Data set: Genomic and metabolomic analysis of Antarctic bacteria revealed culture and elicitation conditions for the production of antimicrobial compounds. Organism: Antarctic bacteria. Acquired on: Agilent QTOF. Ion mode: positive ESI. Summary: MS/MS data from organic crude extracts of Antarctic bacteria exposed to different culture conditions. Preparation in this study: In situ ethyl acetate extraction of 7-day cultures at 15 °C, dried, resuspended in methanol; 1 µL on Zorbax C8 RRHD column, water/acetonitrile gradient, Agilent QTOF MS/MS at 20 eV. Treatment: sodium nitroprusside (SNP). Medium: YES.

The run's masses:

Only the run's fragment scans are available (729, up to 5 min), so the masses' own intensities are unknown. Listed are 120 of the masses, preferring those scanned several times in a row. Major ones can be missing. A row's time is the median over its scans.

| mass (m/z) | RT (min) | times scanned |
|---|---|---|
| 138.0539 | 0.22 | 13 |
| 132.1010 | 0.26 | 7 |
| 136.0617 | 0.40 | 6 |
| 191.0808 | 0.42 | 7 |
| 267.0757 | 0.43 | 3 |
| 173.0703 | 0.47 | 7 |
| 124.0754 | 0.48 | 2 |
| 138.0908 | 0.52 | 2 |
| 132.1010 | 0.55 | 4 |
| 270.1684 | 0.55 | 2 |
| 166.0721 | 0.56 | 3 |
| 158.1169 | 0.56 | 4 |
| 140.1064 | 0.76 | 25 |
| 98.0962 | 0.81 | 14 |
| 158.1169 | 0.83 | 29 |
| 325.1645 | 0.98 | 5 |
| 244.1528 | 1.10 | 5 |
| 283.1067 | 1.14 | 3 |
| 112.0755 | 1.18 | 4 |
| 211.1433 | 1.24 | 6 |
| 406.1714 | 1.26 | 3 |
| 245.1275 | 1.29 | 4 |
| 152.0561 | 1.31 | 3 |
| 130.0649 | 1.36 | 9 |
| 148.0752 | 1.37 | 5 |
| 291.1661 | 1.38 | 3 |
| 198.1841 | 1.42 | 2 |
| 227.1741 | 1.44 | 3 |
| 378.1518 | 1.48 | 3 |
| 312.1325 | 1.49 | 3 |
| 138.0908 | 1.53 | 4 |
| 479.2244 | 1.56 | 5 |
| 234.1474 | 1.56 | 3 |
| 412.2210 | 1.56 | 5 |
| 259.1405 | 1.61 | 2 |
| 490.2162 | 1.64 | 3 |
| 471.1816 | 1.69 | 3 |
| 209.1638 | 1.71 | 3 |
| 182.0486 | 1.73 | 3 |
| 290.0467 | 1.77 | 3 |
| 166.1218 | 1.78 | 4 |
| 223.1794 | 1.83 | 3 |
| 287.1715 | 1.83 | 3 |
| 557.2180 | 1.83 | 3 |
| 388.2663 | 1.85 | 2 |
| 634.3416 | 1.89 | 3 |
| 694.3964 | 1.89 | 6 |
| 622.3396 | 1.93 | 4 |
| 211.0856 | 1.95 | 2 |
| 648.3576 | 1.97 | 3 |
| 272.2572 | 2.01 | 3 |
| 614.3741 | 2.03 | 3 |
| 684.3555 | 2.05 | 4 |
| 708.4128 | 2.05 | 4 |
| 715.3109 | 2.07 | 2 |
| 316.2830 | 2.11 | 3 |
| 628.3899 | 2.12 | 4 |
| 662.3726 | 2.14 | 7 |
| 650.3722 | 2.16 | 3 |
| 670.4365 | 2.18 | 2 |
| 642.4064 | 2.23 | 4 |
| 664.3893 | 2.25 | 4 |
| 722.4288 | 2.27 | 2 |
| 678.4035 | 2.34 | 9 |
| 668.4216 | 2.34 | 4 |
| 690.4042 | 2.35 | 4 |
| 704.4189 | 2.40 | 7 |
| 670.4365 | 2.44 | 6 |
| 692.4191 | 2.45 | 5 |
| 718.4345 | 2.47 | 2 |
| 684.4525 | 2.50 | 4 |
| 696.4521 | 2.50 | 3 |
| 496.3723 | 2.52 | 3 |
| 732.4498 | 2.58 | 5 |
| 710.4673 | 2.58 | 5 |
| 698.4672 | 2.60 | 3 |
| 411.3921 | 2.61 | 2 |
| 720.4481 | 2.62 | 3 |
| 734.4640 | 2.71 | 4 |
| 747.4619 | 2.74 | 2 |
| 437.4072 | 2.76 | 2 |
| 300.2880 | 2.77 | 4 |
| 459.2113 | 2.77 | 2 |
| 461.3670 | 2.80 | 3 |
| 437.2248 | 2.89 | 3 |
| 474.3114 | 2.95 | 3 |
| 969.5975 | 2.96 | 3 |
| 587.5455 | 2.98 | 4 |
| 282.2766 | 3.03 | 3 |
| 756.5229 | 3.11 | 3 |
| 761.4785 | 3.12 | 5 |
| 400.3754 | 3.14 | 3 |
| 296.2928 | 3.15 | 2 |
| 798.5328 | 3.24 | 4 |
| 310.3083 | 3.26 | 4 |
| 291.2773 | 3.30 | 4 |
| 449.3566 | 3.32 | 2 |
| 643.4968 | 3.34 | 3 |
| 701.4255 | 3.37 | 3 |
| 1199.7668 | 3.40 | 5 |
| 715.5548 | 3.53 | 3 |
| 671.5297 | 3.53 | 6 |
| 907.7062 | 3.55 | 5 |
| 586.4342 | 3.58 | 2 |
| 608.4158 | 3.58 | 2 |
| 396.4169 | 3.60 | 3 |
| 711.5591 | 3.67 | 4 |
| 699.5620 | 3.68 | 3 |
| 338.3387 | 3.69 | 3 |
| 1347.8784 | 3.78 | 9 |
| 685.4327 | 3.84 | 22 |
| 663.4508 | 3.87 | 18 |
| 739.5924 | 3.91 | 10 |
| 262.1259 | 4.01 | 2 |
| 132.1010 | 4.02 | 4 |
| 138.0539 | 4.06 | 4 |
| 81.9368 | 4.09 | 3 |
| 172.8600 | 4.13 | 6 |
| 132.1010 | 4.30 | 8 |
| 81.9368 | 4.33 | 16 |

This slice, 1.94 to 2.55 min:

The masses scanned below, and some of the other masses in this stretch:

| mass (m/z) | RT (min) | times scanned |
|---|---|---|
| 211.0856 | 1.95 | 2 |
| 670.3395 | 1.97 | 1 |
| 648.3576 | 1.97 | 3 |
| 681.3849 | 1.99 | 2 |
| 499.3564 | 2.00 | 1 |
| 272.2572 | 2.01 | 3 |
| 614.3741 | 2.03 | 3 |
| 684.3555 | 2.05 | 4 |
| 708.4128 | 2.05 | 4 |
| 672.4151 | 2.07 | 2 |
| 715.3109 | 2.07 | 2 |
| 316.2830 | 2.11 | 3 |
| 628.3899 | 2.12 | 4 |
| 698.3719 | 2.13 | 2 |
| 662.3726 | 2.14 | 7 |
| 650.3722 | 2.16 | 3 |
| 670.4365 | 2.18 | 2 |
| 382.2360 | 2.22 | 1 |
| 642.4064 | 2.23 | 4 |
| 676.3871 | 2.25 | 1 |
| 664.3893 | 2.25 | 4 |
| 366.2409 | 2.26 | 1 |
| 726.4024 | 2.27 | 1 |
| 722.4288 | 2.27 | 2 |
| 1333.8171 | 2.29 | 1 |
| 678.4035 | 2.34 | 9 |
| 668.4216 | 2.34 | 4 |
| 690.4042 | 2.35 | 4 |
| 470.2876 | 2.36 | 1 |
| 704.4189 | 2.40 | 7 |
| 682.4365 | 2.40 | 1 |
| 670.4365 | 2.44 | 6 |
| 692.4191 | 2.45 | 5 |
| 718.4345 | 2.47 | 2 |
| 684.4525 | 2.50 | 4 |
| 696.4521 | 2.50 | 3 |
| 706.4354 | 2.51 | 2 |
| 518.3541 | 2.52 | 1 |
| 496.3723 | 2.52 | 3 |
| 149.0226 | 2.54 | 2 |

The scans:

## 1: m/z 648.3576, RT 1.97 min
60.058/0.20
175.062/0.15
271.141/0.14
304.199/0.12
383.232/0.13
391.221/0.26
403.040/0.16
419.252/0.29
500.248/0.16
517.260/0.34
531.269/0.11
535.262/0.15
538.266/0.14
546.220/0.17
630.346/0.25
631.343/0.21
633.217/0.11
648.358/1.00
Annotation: Neutral losses: H2O to 630.346. No formula scored well. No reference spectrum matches.

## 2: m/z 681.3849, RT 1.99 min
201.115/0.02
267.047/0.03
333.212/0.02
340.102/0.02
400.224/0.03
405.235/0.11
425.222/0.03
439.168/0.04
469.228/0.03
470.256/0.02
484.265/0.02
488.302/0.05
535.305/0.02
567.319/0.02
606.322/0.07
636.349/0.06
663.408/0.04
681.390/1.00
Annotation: Ion formula probably C31H55N5NaO10+. What was isolated is the M+1 isotope of that ion. Estimated probability 0.59.

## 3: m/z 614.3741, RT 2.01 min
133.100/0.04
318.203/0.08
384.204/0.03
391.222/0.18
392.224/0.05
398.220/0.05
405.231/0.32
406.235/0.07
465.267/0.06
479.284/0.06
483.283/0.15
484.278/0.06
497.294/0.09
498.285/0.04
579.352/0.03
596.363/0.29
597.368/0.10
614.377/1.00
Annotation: Ion C29H52N5O9+, likely [M+H]+ of C29H51N5O9; structure open. A better scan would help confirm this. Estimated probability 0.78.
Assigned peaks: 133.100: C10H13+ | 405.231: C17H33N4O7+ | 465.267: C23H37N4O6+ | 479.284: C24H39N4O6+ | 497.294: C24H41N4O7+ | 596.363: C29H50N5O8+ | 614.377: C29H52N5O9+ precursor
Chance of each structure for C29H51N5O9 [M+H]+: Stephensiolide B, CCCCCCCC(=O)NC1C(=O)NC(CO)C(=O)NC(CO)C(=O)NC(C(C)C)C(=O)NC(C(C)CC)C(=O)OC1C, p=0.11 | none of these, p=0.89

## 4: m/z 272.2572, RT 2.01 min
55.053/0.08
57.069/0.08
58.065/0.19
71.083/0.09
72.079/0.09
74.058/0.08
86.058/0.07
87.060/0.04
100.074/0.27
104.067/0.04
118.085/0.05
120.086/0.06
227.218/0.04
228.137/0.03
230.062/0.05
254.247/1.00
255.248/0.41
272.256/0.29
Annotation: Ion C16H34NO2+, likely [M+H]+ of C16H33NO2; structure open. Estimated probability 0.78.
Assigned peaks: 55.053: C4H7+ | 57.069: C4H9+ | 58.065: C3H8N+ | 72.079: C4H10N+ | 74.058: C3H8NO+ | 86.058: C4H8NO+ | 100.074: C5H10NO+ | 118.085: C5H12NO2+ | 254.247: C16H32NO+ | 272.256: C16H34NO2+ precursor
Chance of each structure for C16H33NO2 [M+H]+: CCCCCCCCCCCCN1CCOC(O)C1 (in silico), p=0.11 | none of these, p=0.89

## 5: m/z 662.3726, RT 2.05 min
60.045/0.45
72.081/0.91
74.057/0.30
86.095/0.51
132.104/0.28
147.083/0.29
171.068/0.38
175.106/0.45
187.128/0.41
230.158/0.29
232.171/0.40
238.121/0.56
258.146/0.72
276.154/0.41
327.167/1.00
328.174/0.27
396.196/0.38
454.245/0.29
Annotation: Ion formula probably C31H53N5NaO9+. Another ion of the same compound would help confirm this. Estimated probability 0.57.
Assigned peaks: 60.045: C2H6NO+ | 72.081: C4H10N+ | 86.095: C5H12N+ | 230.158: C7H21N5NaO2+

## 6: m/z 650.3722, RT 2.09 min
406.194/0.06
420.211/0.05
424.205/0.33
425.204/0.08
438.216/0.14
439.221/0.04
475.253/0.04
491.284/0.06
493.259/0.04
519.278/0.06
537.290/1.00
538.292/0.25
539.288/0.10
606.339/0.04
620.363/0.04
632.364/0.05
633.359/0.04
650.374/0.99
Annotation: Ion C30H53N5NaO9+, likely [M+Na]+ of C30H53N5O9; structure open. Estimated probability 0.93.
Assigned peaks: 425.204: C19H29N4O7+ | 539.288: C25H44N2NaO9+ | 606.339: C29H49N3NaO9+ | 632.364: C30H51N5NaO8+ | 650.374: C30H53N5NaO9+ precursor

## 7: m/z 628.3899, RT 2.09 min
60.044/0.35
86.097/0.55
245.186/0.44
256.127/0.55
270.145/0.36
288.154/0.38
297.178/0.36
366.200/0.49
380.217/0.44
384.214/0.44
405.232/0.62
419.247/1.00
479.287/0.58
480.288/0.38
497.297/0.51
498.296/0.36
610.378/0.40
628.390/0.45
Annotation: Appears at about the same time as scan 6, and the two masses fit one molecule, C30H53N5O9, as [M+Na]+ there and [M+H]+ here. The ion is then C30H54N5O9+.
Assigned peaks: 60.044: C2H6NO+ | 86.097: C5H12N+ | 245.186: C12H25N2O3+ | 256.127: C11H18N3O4+ | 270.145: C12H20N3O4+ | 288.154: C12H22N3O5+ | 384.214: C18H30N3O6+ | 405.232: C17H33N4O7+ | 419.247: C18H35N4O7+ | 498.296: C28H40N3O5+ | 610.378: C30H52N5O8+ | 628.390: C30H54N5O9+ precursor

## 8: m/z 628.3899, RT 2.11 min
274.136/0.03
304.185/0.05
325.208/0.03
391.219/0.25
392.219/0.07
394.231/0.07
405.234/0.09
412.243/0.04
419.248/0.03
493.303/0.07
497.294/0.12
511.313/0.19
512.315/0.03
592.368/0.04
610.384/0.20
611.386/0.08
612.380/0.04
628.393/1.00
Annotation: Elutes with scan 6, and together they fit one molecule, C30H53N5O9, as [M+Na]+ there and [M+H]+ here. That would make the ion C30H54N5O9+.
Assigned peaks: 304.185: C13H26N3O5+ | 392.219: C20H30N3O5+ | 419.248: C18H35N4O7+ | 511.313: C25H43N4O7+ | 592.368: C30H50N5O7+ | 610.384: C30H52N5O8+ | 628.393: C30H54N5O9+ precursor

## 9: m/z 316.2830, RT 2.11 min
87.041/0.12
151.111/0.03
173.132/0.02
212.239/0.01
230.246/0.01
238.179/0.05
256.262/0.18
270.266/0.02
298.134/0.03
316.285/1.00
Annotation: The ion is C18H38NO3+. A better scan would help confirm this. Estimated probability 0.95.
Assigned peaks: 151.111: C10H15O+ | 173.132: C13H17+ | 230.246: C14H32NO+ | 256.262: C16H34NO+ | 316.285: C18H38NO3+ precursor

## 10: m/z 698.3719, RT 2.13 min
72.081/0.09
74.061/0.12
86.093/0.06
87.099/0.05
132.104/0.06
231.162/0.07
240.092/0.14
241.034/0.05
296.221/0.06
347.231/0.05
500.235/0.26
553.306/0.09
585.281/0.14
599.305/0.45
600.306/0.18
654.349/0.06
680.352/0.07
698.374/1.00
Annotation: Small ions: 74.061 C3H8NO+, 72.081 C4H10N+. Ranked ion formulas (unconfirmed): C35H56NO13+, score 0.22. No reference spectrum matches.

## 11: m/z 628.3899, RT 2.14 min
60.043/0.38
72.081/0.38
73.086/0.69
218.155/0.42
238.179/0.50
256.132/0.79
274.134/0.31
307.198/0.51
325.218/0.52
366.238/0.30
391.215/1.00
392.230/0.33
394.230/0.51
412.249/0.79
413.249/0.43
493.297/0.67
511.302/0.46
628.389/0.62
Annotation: Appears at about the same time as scan 6, and the two masses fit one molecule, C30H53N5O9, as [M+Na]+ there and [M+H]+ here. So this ion is probably C30H54N5O9+.
Assigned peaks: 72.081: C4H10N+ | 218.155: C14H20NO+ | 238.179: C14H24NO2+ | 256.132: C16H18NO2+ | 366.238: C19H32N3O4+ | 391.215: C16H31N4O7+ | 412.249: C18H38NO9+ | 628.389: C30H54N5O9+ precursor
Chance of each structure for C30H53N5O9 [M+H]+: Stephensiolide C, CCCCCCCCCC(=O)NC1C(=O)NC(CO)C(=O)NC(CO)C(=O)NC(C(C)C)C(=O)NC(C(C)C)C(=O)OC1C, p=0.37 | none of these, p=0.63

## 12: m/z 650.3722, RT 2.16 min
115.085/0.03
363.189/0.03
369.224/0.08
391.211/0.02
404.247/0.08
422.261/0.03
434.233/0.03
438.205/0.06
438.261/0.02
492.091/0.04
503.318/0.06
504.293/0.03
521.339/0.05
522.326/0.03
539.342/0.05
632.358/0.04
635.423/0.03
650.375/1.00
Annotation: Ion C30H53N5NaO9+, likely [M+Na]+ of C30H53N5O9; structure open. A better scan would help confirm this. Estimated probability 0.90.
Assigned peaks: 438.205: C20H33NNaO8+ | 632.358: C30H51N5NaO8+ | 650.375: C30H53N5NaO9+ precursor

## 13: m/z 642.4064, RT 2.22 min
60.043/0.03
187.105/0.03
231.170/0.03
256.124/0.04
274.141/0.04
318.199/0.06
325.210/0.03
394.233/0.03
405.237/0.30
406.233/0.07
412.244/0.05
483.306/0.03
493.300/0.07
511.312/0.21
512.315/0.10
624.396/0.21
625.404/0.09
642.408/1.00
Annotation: Ion C31H56N5O9+, likely [M+H]+ of C31H55N5O9; structure open. Estimated probability 0.97.
Assigned peaks: 60.043: C2H6NO+ | 231.170: C11H23N2O3+ | 256.124: C6H18N5O6+ | 318.199: C14H28N3O5+ | 394.233: C20H32N3O5+ | 406.233: C21H32N3O5+ | 412.244: C20H34N3O6+ | 624.396: C31H54N5O8+ | 642.408: C31H56N5O9+ precursor
Chance of each structure for C31H55N5O9 [M+H]+: Stephensiolide D, CCCCCCCCCC(=O)NC1C(=O)NC(CO)C(=O)NC(CO)C(=O)NC(C(C)C)C(=O)NC(C(C)CC)C(=O)OC1C, p=0.49 | none of these, p=0.51

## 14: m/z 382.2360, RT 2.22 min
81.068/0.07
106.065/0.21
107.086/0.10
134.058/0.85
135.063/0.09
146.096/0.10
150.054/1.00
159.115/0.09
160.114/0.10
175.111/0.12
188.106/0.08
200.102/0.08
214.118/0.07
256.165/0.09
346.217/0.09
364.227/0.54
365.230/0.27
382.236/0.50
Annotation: The ion is C24H32NO3+. Estimated probability 0.99.
Assigned peaks: 81.068: C6H9+ | 106.065: C7H8N+ | 107.086: C8H11+ | 134.058: C8H8NO+ | 146.096: C10H12N+ | 150.054: C8H8NO2+ | 159.115: C12H15+ | 175.111: C12H15O+ | 188.106: C12H14NO+ | 346.217: C24H28NO+ | 364.227: C24H30NO2+ | 382.236: C24H32NO3+ precursor

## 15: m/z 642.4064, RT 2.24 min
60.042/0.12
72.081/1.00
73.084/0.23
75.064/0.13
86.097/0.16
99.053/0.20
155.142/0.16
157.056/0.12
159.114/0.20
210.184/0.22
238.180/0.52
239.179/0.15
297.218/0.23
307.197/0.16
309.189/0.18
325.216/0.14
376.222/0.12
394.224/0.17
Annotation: Ion C31H56N5O9+, likely [M+H]+ of C31H55N5O9; structure open. A better scan would help confirm this. Estimated probability 0.93.
Assigned peaks: 72.081: C4H10N+ | 86.097: C5H12N+ | 155.142: C10H19O+ | 159.114: C7H15N2O2+ | 210.184: C13H24NO+ | 238.180: C14H24NO2+ | 239.179: C18H23+ | 307.197: C12H27N4O5+ | 325.216: C22H29O2+ | 394.224: C21H32NO6+
Chance of each structure for C31H55N5O9 [M+H]+: Stephensiolide D, CCCCCCCCCC(=O)NC1C(=O)NC(CO)C(=O)NC(CO)C(=O)NC(C(C)C)C(=O)NC(C(C)CC)C(=O)OC1C, p=0.44 | none of these, p=0.56

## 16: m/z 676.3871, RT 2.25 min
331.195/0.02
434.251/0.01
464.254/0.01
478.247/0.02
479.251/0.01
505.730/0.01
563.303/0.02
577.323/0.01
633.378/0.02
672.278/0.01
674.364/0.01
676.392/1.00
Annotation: Ion formula probably C32H55N5NaO9+. Another ion of the same compound would help confirm this. Estimated probability 0.71.
Assigned peaks: 464.254: C18H39N3NaO9+ | 479.251: C23H35N4O7+ | 633.378: C31H54N4NaO8+ | 676.392: C32H55N5NaO9+ precursor

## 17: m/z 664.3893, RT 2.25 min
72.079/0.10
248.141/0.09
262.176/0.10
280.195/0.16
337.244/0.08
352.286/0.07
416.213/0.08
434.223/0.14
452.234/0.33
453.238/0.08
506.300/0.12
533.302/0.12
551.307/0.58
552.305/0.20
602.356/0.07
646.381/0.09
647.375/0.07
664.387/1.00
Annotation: Comes out with scan 13, and the two masses fit one molecule, C31H55N5O9, as [M+H]+ there and [M+Na]+ here. So this ion is probably C31H55N5NaO9+.
Assigned peaks: 280.195: C10H26N5O4+ | 646.381: C31H53N5NaO8+ | 664.387: C31H55N5NaO9+ precursor

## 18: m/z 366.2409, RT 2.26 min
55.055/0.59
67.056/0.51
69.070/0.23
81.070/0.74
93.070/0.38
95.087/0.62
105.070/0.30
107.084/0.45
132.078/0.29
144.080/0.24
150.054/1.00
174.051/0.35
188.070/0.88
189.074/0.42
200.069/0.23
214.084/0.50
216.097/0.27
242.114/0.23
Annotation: Small ions: 105.070 C8H9+, 93.070 C7H9+, 81.070 C6H9+, 69.070 C5H9+, 55.055 C4H7+. No formula scored well. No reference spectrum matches.

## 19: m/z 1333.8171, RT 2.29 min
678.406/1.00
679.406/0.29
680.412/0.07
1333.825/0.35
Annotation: Ion formula probably C64H114N10NaO18+. Another ion of the same compound would help confirm this. Some main peaks are unassigned, so the spectrum may be mixed.

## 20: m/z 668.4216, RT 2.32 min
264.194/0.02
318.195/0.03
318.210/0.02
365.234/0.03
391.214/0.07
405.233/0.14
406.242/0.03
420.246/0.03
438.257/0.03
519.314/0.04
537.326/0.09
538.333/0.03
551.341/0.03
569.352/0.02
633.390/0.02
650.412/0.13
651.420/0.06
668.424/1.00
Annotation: Ion formula probably C33H58N5O9+. A better scan would help confirm this. Estimated probability 0.79.
Assigned peaks: 264.194: C16H26NO2+ | 318.195: C21H24N3+ | 318.210: C13H28N5O4+ | 519.314: C27H43N4O6+ | 551.341: C28H47N4O7+ | 569.352: C28H49N4O8+ | 633.390: C33H53N4O8+ | 650.412: C33H56N5O8+ | 668.424: C33H58N5O9+ precursor
Chance of each structure for C33H57N5O9 [M+H]+: Stephensiolide F, CCCCCCC=CCCCC(=O)NC1C(=O)NC(CO)C(=O)NC(CO)C(=O)NC(C(C)C)C(=O)NC(C(C)CC)C(=O)OC1C, p=0.28 | none of these, p=0.72

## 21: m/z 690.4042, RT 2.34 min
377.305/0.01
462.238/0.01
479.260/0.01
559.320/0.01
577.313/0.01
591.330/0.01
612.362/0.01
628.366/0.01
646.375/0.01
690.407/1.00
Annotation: Ion C33H57N5NaO9+, likely [M+Na]+ of C33H57N5O9; structure open. Estimated probability 0.87. Class: Peptidomimetics. A better scan would help confirm this.
Chance of each structure for C33H57N5O9 [M+Na]+: Stephensiolide F, CCCCCCC=CCCCC(=O)NC1C(=O)NC(CO)C(=O)NC(CO)C(=O)NC(C(C)C)C(=O)NC(C(C)CC)C(=O)OC1C, p=0.24 | none of these, p=0.76

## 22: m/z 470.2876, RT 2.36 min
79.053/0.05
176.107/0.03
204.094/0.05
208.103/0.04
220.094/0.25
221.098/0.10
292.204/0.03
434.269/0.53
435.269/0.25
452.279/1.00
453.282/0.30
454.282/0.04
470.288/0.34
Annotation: Ion formula probably C28H40NO5+. Estimated probability 0.85.
Assigned peaks: 79.053: C6H7+ | 220.094: C12H14NO3+ | 434.269: C28H36NO3+ | 452.279: C28H38NO4+ | 470.288: C28H40NO5+ precursor

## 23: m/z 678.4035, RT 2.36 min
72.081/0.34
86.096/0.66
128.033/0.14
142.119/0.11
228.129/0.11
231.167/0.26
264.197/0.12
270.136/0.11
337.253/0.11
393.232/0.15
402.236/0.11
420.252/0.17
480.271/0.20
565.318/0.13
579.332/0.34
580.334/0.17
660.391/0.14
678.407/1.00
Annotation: Ion formula probably C32H57N5NaO9+. Another ion of the same compound would help confirm this. Estimated probability 0.64.
Assigned peaks: 72.081: C4H10N+ | 86.096: C5H12N+ | 128.033: C5H6NO3+ | 228.129: C5H18N5O5+ | 264.197: C16H26NO2+ | 270.136: C14H16N5O+ | 660.391: C32H55N5NaO8+ | 678.407: C32H57N5NaO9+ precursor

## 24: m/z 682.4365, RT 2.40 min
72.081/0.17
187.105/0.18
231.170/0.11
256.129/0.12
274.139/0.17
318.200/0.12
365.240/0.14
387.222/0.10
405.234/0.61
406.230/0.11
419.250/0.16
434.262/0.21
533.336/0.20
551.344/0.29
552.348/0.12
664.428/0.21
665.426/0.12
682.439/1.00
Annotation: Ion C34H60N5O9+, likely [M+H]+ of C34H59N5O9; structure open. Estimated probability 0.75.
Assigned peaks: 72.081: C4H10N+ | 231.170: C11H23N2O3+ | 256.129: C11H18N3O4+ | 274.139: C11H20N3O5+ | 318.200: C14H28N3O5+ | 387.222: C17H31N4O6+ | 664.428: C34H58N5O8+ | 682.439: C34H60N5O9+ precursor
Chance of each structure for C34H59N5O9 [M+H]+: Stephensiolide H, CCCCCCCC=CCCCC(=O)NC1C(=O)NC(CO)C(=O)NC(CO)C(=O)NC(C(C)C)C(=O)NC(C(C)CC)C(=O)OC1C, p=0.38 | none of these, p=0.62

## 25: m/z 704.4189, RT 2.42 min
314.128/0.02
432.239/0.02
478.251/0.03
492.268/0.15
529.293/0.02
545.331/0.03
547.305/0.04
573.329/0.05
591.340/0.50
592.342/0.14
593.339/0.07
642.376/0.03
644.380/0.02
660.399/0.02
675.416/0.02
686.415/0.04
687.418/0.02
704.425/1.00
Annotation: Appears at about the same time as scan 24, and together they fit one molecule, C34H59N5O9, as [M+H]+ there and [M+Na]+ here. So this ion is probably C34H59N5NaO9+.
Assigned peaks: 686.415: C34H57N5NaO8+ | 704.425: C34H59N5NaO9+ precursor

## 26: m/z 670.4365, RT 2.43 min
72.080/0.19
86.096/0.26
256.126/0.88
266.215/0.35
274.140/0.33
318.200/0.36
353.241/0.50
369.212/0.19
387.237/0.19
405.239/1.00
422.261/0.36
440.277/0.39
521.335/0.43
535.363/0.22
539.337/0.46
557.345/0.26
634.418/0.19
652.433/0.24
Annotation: Ion C33H60N5O9+, likely [M+H]+ of C33H59N5O9; structure open. Estimated probability 0.94. Class: Peptidomimetics.
Assigned peaks: 72.080: C4H10N+ | 86.096: C5H12N+ | 318.200: C14H28N3O5+ | 387.237: C20H35O7+ | 405.239: C22H33N2O5+ | 440.277: C22H38N3O6+ | 539.337: C27H47N4O7+ | 557.345: C28H49N2O9+ | 634.418: C33H56N5O7+
Chance of each structure for C33H59N5O9 [M+H]+: Stephensiolide I, CCCCCCCCCCCC(=O)NC1C(=O)NC(CO)C(=O)NC(CO)C(=O)NC(C(C)C)C(=O)NC(C(C)CC)C(=O)OC1C, p=0.31 | none of these, p=0.69

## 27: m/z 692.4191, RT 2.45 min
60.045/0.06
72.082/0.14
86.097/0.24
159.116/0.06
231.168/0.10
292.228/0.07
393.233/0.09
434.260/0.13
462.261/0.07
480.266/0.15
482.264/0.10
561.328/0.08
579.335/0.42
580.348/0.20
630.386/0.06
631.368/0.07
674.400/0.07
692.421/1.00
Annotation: Elutes with scan 26, and the two masses fit one molecule, C33H59N5O9, as [M+H]+ there and [M+Na]+ here. That would make the ion C33H59N5NaO9+.
Assigned peaks: 60.045: C2H6NO+ | 72.082: C4H10N+ | 86.097: C5H12N+ | 159.116: C12H15+ | 292.228: C18H30NO2+ | 462.261: C24H36N3O6+ | 631.368: C31H52N4NaO8+ | 692.421: C33H59N5NaO9+ precursor
Chance of each structure for C33H59N5O9 [M+Na]+: Stephensiolide I, CCCCCCCCCCCC(=O)NC1C(=O)NC(CO)C(=O)NC(CO)C(=O)NC(C(C)C)C(=O)NC(C(C)CC)C(=O)OC1C, p=0.37 | none of these, p=0.63

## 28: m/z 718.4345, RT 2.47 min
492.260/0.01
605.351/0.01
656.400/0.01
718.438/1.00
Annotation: Ion formula probably C35H61N5NaO9+. Another ion of the same compound would help confirm this. Estimated probability 0.73.

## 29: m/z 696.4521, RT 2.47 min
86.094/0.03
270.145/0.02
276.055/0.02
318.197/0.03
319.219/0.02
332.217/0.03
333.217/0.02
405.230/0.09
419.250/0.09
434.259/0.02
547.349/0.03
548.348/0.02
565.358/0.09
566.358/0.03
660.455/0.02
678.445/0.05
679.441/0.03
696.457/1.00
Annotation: Ion formula probably C35H62N5O9+. Estimated probability 0.57.
Assigned peaks: 270.145: C12H20N3O4+ | 318.197: C21H24N3+ | 332.217: C15H30N3O5+ | 405.230: C17H33N4O7+ | 434.259: C18H36N5O7+ | 678.445: C35H60N5O8+ | 696.457: C35H62N5O9+ precursor
Chance of each structure for C35H61N5O9 [M+H]+: Stephensiolide J, CCCCCCCCC=CCCCC(=O)NC1C(=O)NC(CO)C(=O)NC(CO)C(=O)NC(C(C)C)C(=O)NC(C(C)CC)C(=O)OC1C, p=0.24 | none of these, p=0.76

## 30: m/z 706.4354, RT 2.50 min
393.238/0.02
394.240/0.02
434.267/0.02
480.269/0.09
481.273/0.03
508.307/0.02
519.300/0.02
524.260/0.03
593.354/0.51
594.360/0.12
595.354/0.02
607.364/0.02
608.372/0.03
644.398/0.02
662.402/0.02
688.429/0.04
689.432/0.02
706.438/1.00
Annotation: Ion C34H61N5NaO9+, likely [M+Na]+ of C34H61N5O9; structure open. Estimated probability 0.94. Class: Peptidomimetics.
Assigned peaks: 688.429: C34H59N5NaO8+ | 706.438: C34H61N5NaO9+ precursor
Chance of each structure for C34H61N5O9 [M+Na]+: Stephensiolide K, CCCCCCCCCCCC(=O)NC1C(=O)NC(CO)C(=O)NC(CO)C(=O)NC(C(C)CC)C(=O)NC(C(C)CC)C(=O)OC1C, p=0.18 | CCCCCCC1CC(=O)NC(CC(C)C)C(=O)NC(CO)C(=O)NC(C(C)O)C(=O)NC(CC(C)C)C(=O)NC(C(C)CC)C(=O)O1 (in silico), p=0.03 | none of these, p=0.79

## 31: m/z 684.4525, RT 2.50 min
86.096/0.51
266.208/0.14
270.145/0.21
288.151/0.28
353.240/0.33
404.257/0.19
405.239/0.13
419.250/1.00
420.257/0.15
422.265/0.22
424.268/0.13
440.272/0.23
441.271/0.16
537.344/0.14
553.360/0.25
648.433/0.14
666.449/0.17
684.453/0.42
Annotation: Elutes with scan 30, and together they fit one molecule, C34H61N5O9, as [M+Na]+ there and [M+H]+ here. The ion is then C34H62N5O9+.
Assigned peaks: 86.096: C5H12N+ | 404.257: C22H34N3O4+ | 405.239: C22H33N2O5+ | 422.265: C22H36N3O5+ | 441.271: C21H37N4O6+ | 648.433: C34H58N5O7+ | 684.453: C34H62N5O9+ precursor
Chance of each structure for C34H61N5O9 [M+H]+: Stephensiolide K, CCCCCCCCCCCC(=O)NC1C(=O)NC(CO)C(=O)NC(CO)C(=O)NC(C(C)CC)C(=O)NC(C(C)CC)C(=O)OC1C, p=0.37 | CCCCCCCCC1OC(=O)CN=C(O)C(C(C)O)N=C(O)C(CO)N=C(O)C(C(C)CC)N=C(O)C(CC(C)C)N(C)C(=O)C1C, p=0.08 | none of these, p=0.55

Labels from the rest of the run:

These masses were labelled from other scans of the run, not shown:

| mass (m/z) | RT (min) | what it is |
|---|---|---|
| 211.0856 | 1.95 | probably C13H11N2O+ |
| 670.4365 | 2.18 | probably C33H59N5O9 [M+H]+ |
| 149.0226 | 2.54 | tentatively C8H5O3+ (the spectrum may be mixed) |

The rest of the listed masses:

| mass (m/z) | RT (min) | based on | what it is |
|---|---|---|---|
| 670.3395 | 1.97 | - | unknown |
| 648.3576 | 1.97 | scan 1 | unknown |
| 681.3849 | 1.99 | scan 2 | perhaps an isotope peak of C31H55N5NaO10+ |
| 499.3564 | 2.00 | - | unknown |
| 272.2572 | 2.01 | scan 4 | probably C16H33NO2 [M+H]+ |
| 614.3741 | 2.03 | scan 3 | probably C29H51N5O9 [M+H]+ |
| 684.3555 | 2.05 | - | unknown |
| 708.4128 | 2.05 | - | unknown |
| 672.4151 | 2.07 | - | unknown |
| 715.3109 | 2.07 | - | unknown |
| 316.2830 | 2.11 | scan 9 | probably C18H38NO3+ |
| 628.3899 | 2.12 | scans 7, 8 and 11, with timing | probably [M+H]+ of the molecule that gives 650.3722 (C30H53N5O9) |
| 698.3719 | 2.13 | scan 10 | unknown |
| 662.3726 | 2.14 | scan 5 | tentatively C31H53N5NaO9+ |
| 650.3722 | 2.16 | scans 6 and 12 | probably C30H53N5O9 [M+Na]+ |
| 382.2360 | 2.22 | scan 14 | C24H32NO3+ |
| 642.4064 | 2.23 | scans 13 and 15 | probably C31H55N5O9 [M+H]+ |
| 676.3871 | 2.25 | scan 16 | tentatively C32H55N5NaO9+ |
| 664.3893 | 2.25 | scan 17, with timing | probably [M+Na]+ of the molecule that gives 642.4064 (C31H55N5O9) |
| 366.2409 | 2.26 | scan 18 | unknown |
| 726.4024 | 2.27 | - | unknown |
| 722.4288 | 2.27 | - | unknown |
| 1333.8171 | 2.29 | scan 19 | tentatively C64H114N10NaO18+ (the spectrum may be mixed) |
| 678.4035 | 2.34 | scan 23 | tentatively C32H57N5NaO9+ |
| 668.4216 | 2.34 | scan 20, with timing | probably [M+H]+ of the molecule that gives 690.4042 (C33H57N5O9) |
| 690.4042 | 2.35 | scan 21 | probably C33H57N5O9 [M+Na]+ |
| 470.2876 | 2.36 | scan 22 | tentatively C28H40NO5+ |
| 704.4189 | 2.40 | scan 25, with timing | probably [M+Na]+ of the molecule that gives 682.4365 (C34H59N5O9) |
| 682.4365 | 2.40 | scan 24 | probably C34H59N5O9 [M+H]+ |
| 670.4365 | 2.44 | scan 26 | probably C33H59N5O9 [M+H]+ |
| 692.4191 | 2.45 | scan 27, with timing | probably [M+Na]+ of the molecule that gives 670.4365 (C33H59N5O9) |
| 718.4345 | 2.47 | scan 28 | tentatively C35H61N5NaO9+ |
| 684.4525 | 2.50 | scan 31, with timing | probably [M+H]+ of the molecule that gives 706.4354 (C34H61N5O9) |
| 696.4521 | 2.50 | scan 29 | tentatively C35H62N5O9+ |
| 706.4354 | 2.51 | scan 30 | probably C34H61N5O9 [M+Na]+ |
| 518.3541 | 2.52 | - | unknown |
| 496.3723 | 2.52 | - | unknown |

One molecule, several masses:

- At 2.16 min, 2 masses probably come from one molecule, C30H53N5O9: 650.3722 [M+Na]+ and 628.3899 [M+H]+.
- At 2.23 min, 2 masses probably come from one molecule, C31H55N5O9: 642.4064 [M+H]+ and 664.3893 [M+Na]+.
- At 2.35 min, 2 masses probably come from one molecule, C33H57N5O9: 690.4042 [M+Na]+ and 668.4216 [M+H]+.
- At 2.40 min, 2 masses probably come from one molecule, C34H59N5O9: 682.4365 [M+H]+ and 704.4189 [M+Na]+.
- At 2.44 min, 2 masses probably come from one molecule, C33H59N5O9: 670.4365 [M+H]+ and 692.4191 [M+Na]+.
- At 2.51 min, 2 masses probably come from one molecule, C34H61N5O9: 706.4354 [M+Na]+ and 684.4525 [M+H]+.